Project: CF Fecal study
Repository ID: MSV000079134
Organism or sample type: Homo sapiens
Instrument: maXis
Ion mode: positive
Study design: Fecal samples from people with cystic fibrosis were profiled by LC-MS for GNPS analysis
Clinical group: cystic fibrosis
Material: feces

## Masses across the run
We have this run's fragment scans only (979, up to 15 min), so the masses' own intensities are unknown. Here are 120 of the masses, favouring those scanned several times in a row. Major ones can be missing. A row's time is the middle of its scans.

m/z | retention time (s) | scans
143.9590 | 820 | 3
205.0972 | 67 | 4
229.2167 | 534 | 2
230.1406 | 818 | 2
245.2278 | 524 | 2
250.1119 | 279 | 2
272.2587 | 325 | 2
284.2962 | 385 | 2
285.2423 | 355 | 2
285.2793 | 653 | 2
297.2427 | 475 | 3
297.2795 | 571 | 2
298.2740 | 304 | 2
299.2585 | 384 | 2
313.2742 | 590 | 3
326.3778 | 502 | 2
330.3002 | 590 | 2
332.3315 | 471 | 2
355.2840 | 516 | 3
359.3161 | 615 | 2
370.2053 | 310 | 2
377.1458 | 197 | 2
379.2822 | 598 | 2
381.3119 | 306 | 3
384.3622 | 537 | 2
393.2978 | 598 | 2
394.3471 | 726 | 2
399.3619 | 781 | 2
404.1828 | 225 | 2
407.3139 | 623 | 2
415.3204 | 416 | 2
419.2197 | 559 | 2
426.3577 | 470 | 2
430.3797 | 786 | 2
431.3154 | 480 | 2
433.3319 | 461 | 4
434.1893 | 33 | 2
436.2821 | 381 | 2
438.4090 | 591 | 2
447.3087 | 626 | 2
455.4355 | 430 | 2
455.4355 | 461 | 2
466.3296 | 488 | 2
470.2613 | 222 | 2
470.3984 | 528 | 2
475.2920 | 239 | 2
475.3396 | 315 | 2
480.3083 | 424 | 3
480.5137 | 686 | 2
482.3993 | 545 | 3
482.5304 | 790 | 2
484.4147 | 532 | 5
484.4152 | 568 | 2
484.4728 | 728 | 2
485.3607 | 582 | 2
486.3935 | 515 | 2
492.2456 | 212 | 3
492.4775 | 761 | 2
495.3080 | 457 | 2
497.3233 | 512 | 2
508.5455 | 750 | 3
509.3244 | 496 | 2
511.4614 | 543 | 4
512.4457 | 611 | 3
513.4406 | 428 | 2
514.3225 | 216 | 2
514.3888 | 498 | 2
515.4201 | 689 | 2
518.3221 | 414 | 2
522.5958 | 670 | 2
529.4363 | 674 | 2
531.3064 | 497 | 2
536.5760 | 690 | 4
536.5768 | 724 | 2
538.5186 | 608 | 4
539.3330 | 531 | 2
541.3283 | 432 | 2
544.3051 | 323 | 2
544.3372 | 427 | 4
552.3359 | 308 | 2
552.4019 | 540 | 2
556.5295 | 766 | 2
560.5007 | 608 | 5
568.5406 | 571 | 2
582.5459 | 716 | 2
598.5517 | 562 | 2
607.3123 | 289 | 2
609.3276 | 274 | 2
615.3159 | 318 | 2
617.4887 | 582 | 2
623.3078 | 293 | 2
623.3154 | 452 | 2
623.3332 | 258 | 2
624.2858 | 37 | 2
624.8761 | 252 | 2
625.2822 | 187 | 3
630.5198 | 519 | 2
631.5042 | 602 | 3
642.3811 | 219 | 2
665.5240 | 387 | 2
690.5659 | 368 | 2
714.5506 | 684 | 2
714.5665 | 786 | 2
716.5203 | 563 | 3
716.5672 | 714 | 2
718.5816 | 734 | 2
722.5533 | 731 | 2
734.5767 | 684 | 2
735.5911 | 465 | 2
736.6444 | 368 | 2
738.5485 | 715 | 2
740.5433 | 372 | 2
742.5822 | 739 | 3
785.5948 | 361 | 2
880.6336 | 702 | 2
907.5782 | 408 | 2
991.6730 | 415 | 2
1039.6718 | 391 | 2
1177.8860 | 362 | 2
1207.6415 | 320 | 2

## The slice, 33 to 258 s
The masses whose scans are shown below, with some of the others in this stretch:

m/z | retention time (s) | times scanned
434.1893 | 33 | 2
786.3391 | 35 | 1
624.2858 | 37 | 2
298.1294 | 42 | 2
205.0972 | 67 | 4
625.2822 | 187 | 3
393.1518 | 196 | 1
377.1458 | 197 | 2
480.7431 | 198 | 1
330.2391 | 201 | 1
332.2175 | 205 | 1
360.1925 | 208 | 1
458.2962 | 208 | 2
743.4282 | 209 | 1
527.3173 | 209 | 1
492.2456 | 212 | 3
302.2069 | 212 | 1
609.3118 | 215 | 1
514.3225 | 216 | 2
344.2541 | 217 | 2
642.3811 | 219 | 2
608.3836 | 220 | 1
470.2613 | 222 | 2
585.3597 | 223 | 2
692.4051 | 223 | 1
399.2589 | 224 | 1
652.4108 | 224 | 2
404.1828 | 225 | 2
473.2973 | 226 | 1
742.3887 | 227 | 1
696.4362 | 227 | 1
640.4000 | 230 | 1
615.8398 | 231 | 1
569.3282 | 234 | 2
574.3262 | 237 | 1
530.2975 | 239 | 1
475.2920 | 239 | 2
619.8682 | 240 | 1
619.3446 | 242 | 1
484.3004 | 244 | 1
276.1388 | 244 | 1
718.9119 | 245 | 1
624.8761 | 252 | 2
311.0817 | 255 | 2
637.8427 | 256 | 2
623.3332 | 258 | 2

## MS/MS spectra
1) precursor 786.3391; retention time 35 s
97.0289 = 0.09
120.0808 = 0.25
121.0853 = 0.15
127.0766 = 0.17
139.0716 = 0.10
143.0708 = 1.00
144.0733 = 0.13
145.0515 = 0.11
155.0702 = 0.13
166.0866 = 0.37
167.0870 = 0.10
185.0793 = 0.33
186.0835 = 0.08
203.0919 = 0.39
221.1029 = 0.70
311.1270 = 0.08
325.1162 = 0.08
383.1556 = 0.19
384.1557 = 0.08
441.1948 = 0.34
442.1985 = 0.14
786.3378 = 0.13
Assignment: Fragments with one fitting formula: 143.0708 C7H11O3+, 121.0853 C5H13O3+, 120.0808 C8H10N+, 97.0289 C5H5O2+.

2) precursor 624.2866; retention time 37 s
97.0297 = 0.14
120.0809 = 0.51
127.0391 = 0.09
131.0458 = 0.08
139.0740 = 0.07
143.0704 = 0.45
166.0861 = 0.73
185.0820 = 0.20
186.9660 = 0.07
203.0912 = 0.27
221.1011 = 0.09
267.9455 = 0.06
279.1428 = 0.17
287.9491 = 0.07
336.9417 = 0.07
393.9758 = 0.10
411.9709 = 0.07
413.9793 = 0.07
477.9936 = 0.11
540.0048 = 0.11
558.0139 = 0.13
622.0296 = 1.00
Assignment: Fragments with one fitting formula: 120.0809 C8H10N+.

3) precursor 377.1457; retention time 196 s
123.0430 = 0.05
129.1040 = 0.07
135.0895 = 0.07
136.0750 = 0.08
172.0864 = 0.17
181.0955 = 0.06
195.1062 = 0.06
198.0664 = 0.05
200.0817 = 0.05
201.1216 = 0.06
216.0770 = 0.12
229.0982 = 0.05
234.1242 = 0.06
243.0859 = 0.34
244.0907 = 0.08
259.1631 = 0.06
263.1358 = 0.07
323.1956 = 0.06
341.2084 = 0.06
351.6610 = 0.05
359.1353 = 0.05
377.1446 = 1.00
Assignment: [M+H]+ of C17H20N4O6; best candidate, uncertain: Riboflavin, Cc1cc2nc3c(=O)[nH]c(=O)nc-3n(CC(O)C(O)C(O)CO)c2cc1C. Class: Pteridines and derivatives.
Annotated peaks: 136.0750 C8H10NO+ | 172.0864 C10H10N3+ | 198.0664 C11H8N3O+ (C6H13NO5 lost) | 200.0817 C11H10N3O+ (C6H11NO5 lost) | 216.0770 C11H10N3O2+ (C6H11NO4 lost) | 229.0982 C13H13N2O2+ (C4H8N2O4 lost) | 234.1242 C12H16N3O2+ (C5H5NO4 lost) | 359.1353 C17H19N4O5+ (H2O lost) | 377.1446 C17H21N4O6+ precursor
Possible structures for C17H20N4O6 [M+H]+ (probability): Riboflavin, Cc1cc2nc3c(=O)[nH]c(=O)nc-3n(CC(O)C(O)C(O)CO)c2cc1C (67%) | Cc1cc2nc(-c3nnco3)c(=O)n(CC(O)C(O)C(O)CO)c2cc1C (8%) | Cc1cc2nc3[nH]c(=O)n(CC(O)C(O)C(O)CO)c(=O)c3nc2cc1C (5%) | Cc1cccc2c1nc1c(=O)n(C)c(=O)nc-1n2CC(O)C(O)C(O)CO (4%) | not listed (16%)

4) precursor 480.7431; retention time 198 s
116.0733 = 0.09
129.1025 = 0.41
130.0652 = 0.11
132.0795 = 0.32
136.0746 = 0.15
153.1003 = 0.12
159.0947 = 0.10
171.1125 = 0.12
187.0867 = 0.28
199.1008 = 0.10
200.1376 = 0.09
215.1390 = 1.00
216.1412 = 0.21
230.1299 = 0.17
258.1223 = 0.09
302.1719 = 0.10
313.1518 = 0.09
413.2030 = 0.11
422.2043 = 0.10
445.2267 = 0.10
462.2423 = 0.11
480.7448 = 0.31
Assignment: Fragments with one fitting formula: 130.0652 C9H8N+.

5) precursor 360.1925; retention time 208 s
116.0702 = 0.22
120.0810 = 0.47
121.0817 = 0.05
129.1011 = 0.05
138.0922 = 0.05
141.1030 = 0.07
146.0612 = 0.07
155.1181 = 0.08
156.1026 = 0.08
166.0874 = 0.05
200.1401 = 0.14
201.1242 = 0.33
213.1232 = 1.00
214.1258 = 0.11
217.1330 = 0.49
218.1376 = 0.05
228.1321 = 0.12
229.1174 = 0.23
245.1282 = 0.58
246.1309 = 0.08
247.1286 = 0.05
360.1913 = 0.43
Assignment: [M+H]+ of C19H25N3O4; probably Phe-Pro-Pro, NC(Cc1ccccc1)C(=O)N1CCCC1C(=O)N1CCCC1C(=O)O or a near isomer. Class: Polypeptides.
Annotated peaks: 116.0702 C5H10NO2+ | 120.0810 C8H10N+ | 129.1011 C6H13N2O+ | 138.0922 C8H12NO+ | 141.1030 C7H13N2O+ | 155.1181 C8H15N2O+ | 156.1026 C8H14NO2+ | 200.1401 C9H18N3O2+ (C10H8O2 lost) | 201.1242 C9H17N2O3+ (C10H9NO lost) | 213.1232 C10H17N2O3+ (C9H9NO lost) | 217.1330 C13H17N2O+ (C6H9NO3 lost) | 229.1174 C10H17N2O4+ (C9H9N lost) | 245.1282 C14H17N2O2+ (C5H9NO2 lost) | 360.1913 C19H26N3O4+ precursor

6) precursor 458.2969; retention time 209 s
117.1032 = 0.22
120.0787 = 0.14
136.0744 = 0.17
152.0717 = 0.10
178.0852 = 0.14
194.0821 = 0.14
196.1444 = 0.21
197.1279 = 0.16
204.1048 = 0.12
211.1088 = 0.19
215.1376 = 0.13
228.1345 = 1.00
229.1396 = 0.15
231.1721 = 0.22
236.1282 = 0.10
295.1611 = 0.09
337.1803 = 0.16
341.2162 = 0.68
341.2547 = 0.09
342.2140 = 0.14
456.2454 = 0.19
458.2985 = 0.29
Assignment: Tentative composition C21H40N5O6+.
Annotated peaks: 117.1032 C5H13N2O+ | 136.0744 C6H8N4+• | 152.0717 C8H10NO2+ | 194.0821 C10H12NO3+ | 196.1444 C10H18N3O+ | 197.1279 C10H17N2O2+ | 211.1088 C10H15N2O3+ | 228.1345 C10H18N3O3+ | 231.1721 C14H21N3+• | 236.1282 C13H18NO3+ | 295.1611 C10H23N4O6+ (C11H17N lost) | 341.2162 C16H29N4O4+ (C5H11NO2 lost) | 341.2547 C17H33N4O3+ (C4H7NO3 lost) | 342.2140 C15H28N5O4+ (C6H12O2 lost) | 458.2985 C21H40N5O6+ precursor

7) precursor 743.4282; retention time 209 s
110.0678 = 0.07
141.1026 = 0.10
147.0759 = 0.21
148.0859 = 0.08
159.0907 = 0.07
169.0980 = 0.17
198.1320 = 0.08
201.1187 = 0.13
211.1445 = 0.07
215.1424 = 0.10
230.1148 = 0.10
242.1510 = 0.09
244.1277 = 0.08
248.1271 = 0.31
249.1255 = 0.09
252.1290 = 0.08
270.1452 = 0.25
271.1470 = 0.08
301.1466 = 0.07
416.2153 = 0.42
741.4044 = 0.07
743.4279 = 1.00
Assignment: Fragments with one fitting formula: 147.0759 C5H11N2O3+, 141.1026 C7H13N2O+.

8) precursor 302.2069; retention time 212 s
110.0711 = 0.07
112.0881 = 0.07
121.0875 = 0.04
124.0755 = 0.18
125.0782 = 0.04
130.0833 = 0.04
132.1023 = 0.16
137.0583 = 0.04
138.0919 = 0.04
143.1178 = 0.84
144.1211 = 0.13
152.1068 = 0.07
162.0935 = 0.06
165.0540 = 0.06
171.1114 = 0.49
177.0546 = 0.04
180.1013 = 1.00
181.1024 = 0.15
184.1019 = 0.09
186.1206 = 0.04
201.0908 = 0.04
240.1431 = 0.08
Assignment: The ion is C14H28N3O4+. This scan alone may not settle the call.

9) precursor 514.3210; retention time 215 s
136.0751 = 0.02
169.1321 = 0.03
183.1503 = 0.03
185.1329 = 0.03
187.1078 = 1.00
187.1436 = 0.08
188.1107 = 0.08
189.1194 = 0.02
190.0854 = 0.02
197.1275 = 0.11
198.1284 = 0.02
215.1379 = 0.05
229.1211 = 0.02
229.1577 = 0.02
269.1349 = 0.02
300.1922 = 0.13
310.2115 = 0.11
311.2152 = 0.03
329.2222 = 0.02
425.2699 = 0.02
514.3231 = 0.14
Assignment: Ion C24H44N5O7+, likely [M+H]+ of C24H43N5O7; structure open.
Annotated peaks: 187.1078 C8H15N2O3+ | 187.1436 C9H19N2O2+ | 197.1275 C10H17N2O2+ | 215.1379 C10H19N2O3+ | 300.1922 C14H26N3O4+ | 310.2115 C16H28N3O3+ | 514.3231 C24H44N5O7+ precursor

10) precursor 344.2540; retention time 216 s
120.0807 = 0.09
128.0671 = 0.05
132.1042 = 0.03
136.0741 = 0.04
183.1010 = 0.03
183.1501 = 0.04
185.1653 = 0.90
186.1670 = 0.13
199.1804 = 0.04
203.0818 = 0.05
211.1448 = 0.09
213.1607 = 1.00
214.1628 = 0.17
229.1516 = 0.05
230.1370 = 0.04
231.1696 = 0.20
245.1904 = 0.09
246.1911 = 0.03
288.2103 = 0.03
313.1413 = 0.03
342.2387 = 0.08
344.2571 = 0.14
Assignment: Tentatively Ile-Val-Leu, CCC(C)C(N)C(=O)NC(C(=O)NC(CC(C)C)C(=O)O)C(C)C or a related isomer (C17H33N3O4, [M+H]+). Class: Polypeptides.
Annotated peaks: 120.0807 C8H10N+ | 185.1653 C10H21N2O+ (C7H13NO3 lost) | 211.1448 C11H19N2O2+ (C6H15NO2 lost) | 213.1607 C11H21N2O2+ (C6H13NO2 lost) | 231.1696 C11H23N2O3+ (C6H11NO lost) | 344.2571 C17H34N3O4+ precursor

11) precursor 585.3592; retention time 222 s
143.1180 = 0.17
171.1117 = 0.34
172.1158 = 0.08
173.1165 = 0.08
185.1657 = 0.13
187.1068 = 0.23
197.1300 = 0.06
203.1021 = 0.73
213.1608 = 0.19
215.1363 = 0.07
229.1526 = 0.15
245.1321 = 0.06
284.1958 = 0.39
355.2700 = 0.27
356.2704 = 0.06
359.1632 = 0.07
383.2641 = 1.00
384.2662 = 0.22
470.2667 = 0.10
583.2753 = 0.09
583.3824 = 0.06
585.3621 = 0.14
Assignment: Tentative composition C27H49N6O8+.
Annotated peaks: 143.1180 C7H15N2O+ | 185.1657 C10H21N2O+ | 187.1068 C8H15N2O3+ | 203.1021 C8H15N2O4+ | 213.1608 C11H21N2O2+ | 245.1321 C19H17+ | 284.1958 C14H26N3O3+ | 355.2700 C18H35N4O3+ | 470.2667 C26H36N3O5+ | 585.3621 C27H49N6O8+ precursor

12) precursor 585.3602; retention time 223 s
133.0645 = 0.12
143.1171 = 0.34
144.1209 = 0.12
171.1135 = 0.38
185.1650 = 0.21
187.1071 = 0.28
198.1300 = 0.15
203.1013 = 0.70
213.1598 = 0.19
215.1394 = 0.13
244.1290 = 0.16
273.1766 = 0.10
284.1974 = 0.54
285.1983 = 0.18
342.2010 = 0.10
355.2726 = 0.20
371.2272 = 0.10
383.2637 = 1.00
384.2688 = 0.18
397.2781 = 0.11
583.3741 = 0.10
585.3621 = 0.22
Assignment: Tentative composition C27H49N6O8+.
Annotated peaks: 133.0645 C9H9O+ | 143.1171 C7H15N2O+ | 171.1135 C8H15N2O2+ | 185.1650 C10H21N2O+ | 187.1071 C8H15N2O3+ | 213.1598 C11H21N2O2+ | 215.1394 C10H19N2O3+ | 244.1290 C10H18N3O4+ | 284.1974 C14H26N3O3+ | 342.2010 C16H28N3O5+ | 585.3621 C27H49N6O8+ precursor

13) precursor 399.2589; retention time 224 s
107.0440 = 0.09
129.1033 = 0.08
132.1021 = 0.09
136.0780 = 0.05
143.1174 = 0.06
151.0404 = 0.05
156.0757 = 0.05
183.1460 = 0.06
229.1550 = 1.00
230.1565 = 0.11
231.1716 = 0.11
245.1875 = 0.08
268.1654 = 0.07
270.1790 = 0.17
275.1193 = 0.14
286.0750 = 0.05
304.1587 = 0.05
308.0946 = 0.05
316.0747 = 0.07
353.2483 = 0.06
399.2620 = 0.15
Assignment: Ion C19H35N4O5+, likely [M+H]+ of C19H34N4O5; structure open.
Annotated peaks: 107.0440 C2H7N2O3+ | 129.1033 C6H13N2O+ | 132.1021 C6H14NO2+ | 143.1174 C7H15N2O+ | 156.0757 C6H10N3O2+ | 229.1550 C11H21N2O3+ (C8H14N2O2 lost) | 231.1716 C11H23N2O3+ (C8H12N2O2 lost) | 245.1875 C12H25N2O3+ (C7H10N2O2 lost) | 268.1654 C13H22N3O3+ (C6H13NO2 lost) | 399.2620 C19H35N4O5+ precursor
Possible structures for C19H34N4O5 [M+H]+ (probability): CCC(C)C(NC(=O)C1CCCN1C(=O)C(NC(=O)C(C)N)C(C)C)C(=O)O (18%) | CCC(C)C(NC(=O)C1CCCN1C(=O)C(NC(=O)CN)C(C)CC)C(=O)O (in silico) (4%) | not listed (78%)

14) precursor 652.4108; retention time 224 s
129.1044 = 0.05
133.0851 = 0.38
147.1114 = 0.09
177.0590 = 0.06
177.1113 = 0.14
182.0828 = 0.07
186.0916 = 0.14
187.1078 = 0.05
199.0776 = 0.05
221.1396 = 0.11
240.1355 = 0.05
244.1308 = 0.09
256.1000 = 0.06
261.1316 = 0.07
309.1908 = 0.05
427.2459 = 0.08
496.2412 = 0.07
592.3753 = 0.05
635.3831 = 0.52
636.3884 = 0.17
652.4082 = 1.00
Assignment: Tentative composition C28H62NO15+. Class: Organooxygen compounds.
Annotated peaks: 133.0851 C6H13O3+ | 177.1113 C8H17O4+ | 186.0916 C12H12NO+ | 221.1396 C10H21O5+ | 240.1355 C13H20O4+• | 261.1316 C12H21O6+ | 309.1908 C14H29O7+ | 635.3831 C28H59O15+ (NH3 lost) | 652.4082 C28H62NO15+ precursor

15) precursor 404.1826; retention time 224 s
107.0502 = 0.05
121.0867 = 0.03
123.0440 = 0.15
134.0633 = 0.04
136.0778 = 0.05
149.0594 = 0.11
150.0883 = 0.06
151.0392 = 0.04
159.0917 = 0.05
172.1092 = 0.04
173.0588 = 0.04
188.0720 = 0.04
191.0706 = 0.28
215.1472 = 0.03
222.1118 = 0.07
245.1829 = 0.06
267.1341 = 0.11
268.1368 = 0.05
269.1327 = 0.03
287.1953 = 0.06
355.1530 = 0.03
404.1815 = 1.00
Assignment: Fragments with one fitting formula: 159.0917 C10H11N2+, 121.0867 C5H13O3+, 107.0502 C7H7O+.

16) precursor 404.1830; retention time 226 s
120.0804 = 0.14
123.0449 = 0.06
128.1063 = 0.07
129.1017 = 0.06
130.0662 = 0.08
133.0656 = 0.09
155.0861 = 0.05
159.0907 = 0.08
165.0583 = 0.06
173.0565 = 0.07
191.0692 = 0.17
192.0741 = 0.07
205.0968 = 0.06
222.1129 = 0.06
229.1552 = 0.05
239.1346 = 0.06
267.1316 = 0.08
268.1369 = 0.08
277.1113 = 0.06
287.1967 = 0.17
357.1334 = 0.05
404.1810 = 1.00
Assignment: Fragments with one fitting formula: 155.0861 C12H11+, 130.0662 C9H8N+, 123.0449 C7H7O2+, 120.0804 C8H10N+.

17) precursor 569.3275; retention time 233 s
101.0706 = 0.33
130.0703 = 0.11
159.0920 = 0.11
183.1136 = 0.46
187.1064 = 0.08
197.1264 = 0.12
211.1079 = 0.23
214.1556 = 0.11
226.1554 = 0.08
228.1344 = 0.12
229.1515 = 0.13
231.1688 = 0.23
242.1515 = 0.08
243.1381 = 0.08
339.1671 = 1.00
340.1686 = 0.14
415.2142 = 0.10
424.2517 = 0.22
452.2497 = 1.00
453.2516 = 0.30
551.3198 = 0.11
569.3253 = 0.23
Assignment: Fragments with one fitting formula: 101.0706 C4H9N2O+.

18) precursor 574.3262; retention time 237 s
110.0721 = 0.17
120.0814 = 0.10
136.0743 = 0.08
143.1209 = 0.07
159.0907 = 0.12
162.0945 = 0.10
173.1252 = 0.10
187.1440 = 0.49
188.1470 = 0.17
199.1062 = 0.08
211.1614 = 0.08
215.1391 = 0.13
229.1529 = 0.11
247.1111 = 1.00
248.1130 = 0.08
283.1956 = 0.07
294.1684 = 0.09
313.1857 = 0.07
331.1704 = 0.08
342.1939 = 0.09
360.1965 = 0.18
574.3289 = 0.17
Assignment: Fragments with one fitting formula: 120.0814 C8H10N+.

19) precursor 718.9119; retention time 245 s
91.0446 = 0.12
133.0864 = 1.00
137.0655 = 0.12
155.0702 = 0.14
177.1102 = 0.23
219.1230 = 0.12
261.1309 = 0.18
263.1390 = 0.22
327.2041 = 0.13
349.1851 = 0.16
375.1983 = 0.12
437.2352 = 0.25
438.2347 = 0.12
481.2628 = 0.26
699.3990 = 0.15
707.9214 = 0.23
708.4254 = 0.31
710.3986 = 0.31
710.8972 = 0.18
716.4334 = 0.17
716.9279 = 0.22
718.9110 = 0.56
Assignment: Fragments with one fitting formula: 133.0864 C6H13O3+.

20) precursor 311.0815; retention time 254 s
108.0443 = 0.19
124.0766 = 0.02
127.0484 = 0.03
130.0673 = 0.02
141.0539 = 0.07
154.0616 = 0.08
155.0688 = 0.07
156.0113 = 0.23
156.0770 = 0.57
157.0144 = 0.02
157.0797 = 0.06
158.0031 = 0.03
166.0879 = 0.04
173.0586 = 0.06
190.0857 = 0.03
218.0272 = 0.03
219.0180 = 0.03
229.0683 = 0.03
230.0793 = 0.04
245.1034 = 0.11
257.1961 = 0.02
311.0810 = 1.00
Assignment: [M+H]+ of C12H14N4O4S, probably Sulfadimethoxine, COc1cc(NS(=O)(=O)c2ccc(N)cc2)nc(OC)n1. Class: Benzene and substituted derivatives.
Annotated peaks: 108.0443 C6H6NO+ | 124.0766 C7H10NO+ (C5H5N3O3S lost) | 141.0539 C7H9O3+ (C5H6N4OS lost) | 154.0616 C6H8N3O2+ (*Nc1cc(OC)nc(OC)n1) | 155.0688 C6H9N3O2+• | 156.0113 C6H6NO2S+ (*S(=O)(=O)c1ccc(N)cc1) | 156.0770 C6H10N3O2+ (*Nc1cc(OC)nc(OC)n1) | 190.0857 C11H12NO2+ (CH3N3O2S lost) | 218.0272 C11H8NO2S+ (CH7N3O2 lost) | 219.0180 C5H7N4O4S+ (C7H8 lost) | 245.1034 C12H13N4O2+ (H2O2S lost) | 311.0810 C12H15N4O4S+ precursor
Possible structures for C12H14N4O4S [M+H]+ (probability): Sulfadimethoxine, COc1cc(NS(=O)(=O)c2ccc(N)cc2)nc(OC)n1 (77%) | sulphamoprine, COc1cc(OC)nc(NS(=O)(=O)c2ccc(N)cc2)n1 (9%) | Sulfadoxine, COc1ncnc(NS(=O)(=O)c2ccc(N)cc2)c1OC (5%) | not listed (9%)

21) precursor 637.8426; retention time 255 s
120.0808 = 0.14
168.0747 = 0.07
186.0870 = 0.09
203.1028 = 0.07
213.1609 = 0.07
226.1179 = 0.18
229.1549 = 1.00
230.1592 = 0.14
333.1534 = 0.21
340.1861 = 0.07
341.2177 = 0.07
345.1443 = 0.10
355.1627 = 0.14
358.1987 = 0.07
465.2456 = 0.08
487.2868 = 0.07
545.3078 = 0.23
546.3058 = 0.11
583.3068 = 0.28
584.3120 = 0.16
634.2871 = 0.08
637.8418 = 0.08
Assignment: Fragments with one fitting formula: 120.0808 C8H10N+.

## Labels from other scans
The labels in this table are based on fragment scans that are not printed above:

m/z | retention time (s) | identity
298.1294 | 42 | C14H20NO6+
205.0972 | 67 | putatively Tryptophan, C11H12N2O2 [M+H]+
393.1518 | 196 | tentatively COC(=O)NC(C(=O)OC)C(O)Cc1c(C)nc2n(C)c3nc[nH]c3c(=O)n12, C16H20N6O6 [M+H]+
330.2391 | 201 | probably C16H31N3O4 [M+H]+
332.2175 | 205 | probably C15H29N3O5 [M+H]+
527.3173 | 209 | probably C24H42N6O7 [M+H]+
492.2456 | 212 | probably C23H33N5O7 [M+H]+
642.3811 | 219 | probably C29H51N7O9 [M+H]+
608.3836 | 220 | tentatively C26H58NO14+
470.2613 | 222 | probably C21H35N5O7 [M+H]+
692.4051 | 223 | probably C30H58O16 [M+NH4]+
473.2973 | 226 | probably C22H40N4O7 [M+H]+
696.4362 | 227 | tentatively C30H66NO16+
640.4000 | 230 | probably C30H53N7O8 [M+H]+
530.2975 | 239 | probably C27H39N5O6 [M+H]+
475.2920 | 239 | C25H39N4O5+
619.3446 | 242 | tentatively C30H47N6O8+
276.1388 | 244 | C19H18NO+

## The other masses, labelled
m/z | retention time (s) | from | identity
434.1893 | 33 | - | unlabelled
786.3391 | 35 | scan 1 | unlabelled
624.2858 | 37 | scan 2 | unlabelled
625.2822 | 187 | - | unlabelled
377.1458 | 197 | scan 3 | tentatively Riboflavin, C17H20N4O6 [M+H]+
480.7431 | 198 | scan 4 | unlabelled
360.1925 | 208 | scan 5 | likely Phe-Pro-Pro or an isomer, C19H25N3O4 [M+H]+
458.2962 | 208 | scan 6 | tentatively C21H40N5O6+
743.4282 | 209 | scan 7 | unlabelled
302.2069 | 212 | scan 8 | probably C14H28N3O4+
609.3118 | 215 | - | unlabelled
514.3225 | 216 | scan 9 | probably C24H43N5O7 [M+H]+
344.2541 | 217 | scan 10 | tentatively Ile-Val-Leu or an isomer, C17H33N3O4 [M+H]+
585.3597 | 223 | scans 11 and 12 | tentatively C27H49N6O8+
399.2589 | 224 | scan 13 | probably C19H34N4O5 [M+H]+
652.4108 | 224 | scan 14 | tentatively C28H62NO15+
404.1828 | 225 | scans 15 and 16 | unlabelled
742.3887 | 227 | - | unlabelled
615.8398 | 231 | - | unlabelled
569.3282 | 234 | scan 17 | unlabelled
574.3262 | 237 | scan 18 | unlabelled
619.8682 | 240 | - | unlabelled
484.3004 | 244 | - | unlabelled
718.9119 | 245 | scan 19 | unlabelled
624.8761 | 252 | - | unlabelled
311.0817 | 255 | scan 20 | likely Sulfadimethoxine, C12H14N4O4S [M+H]+, often an added standard
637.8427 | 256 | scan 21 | unlabelled
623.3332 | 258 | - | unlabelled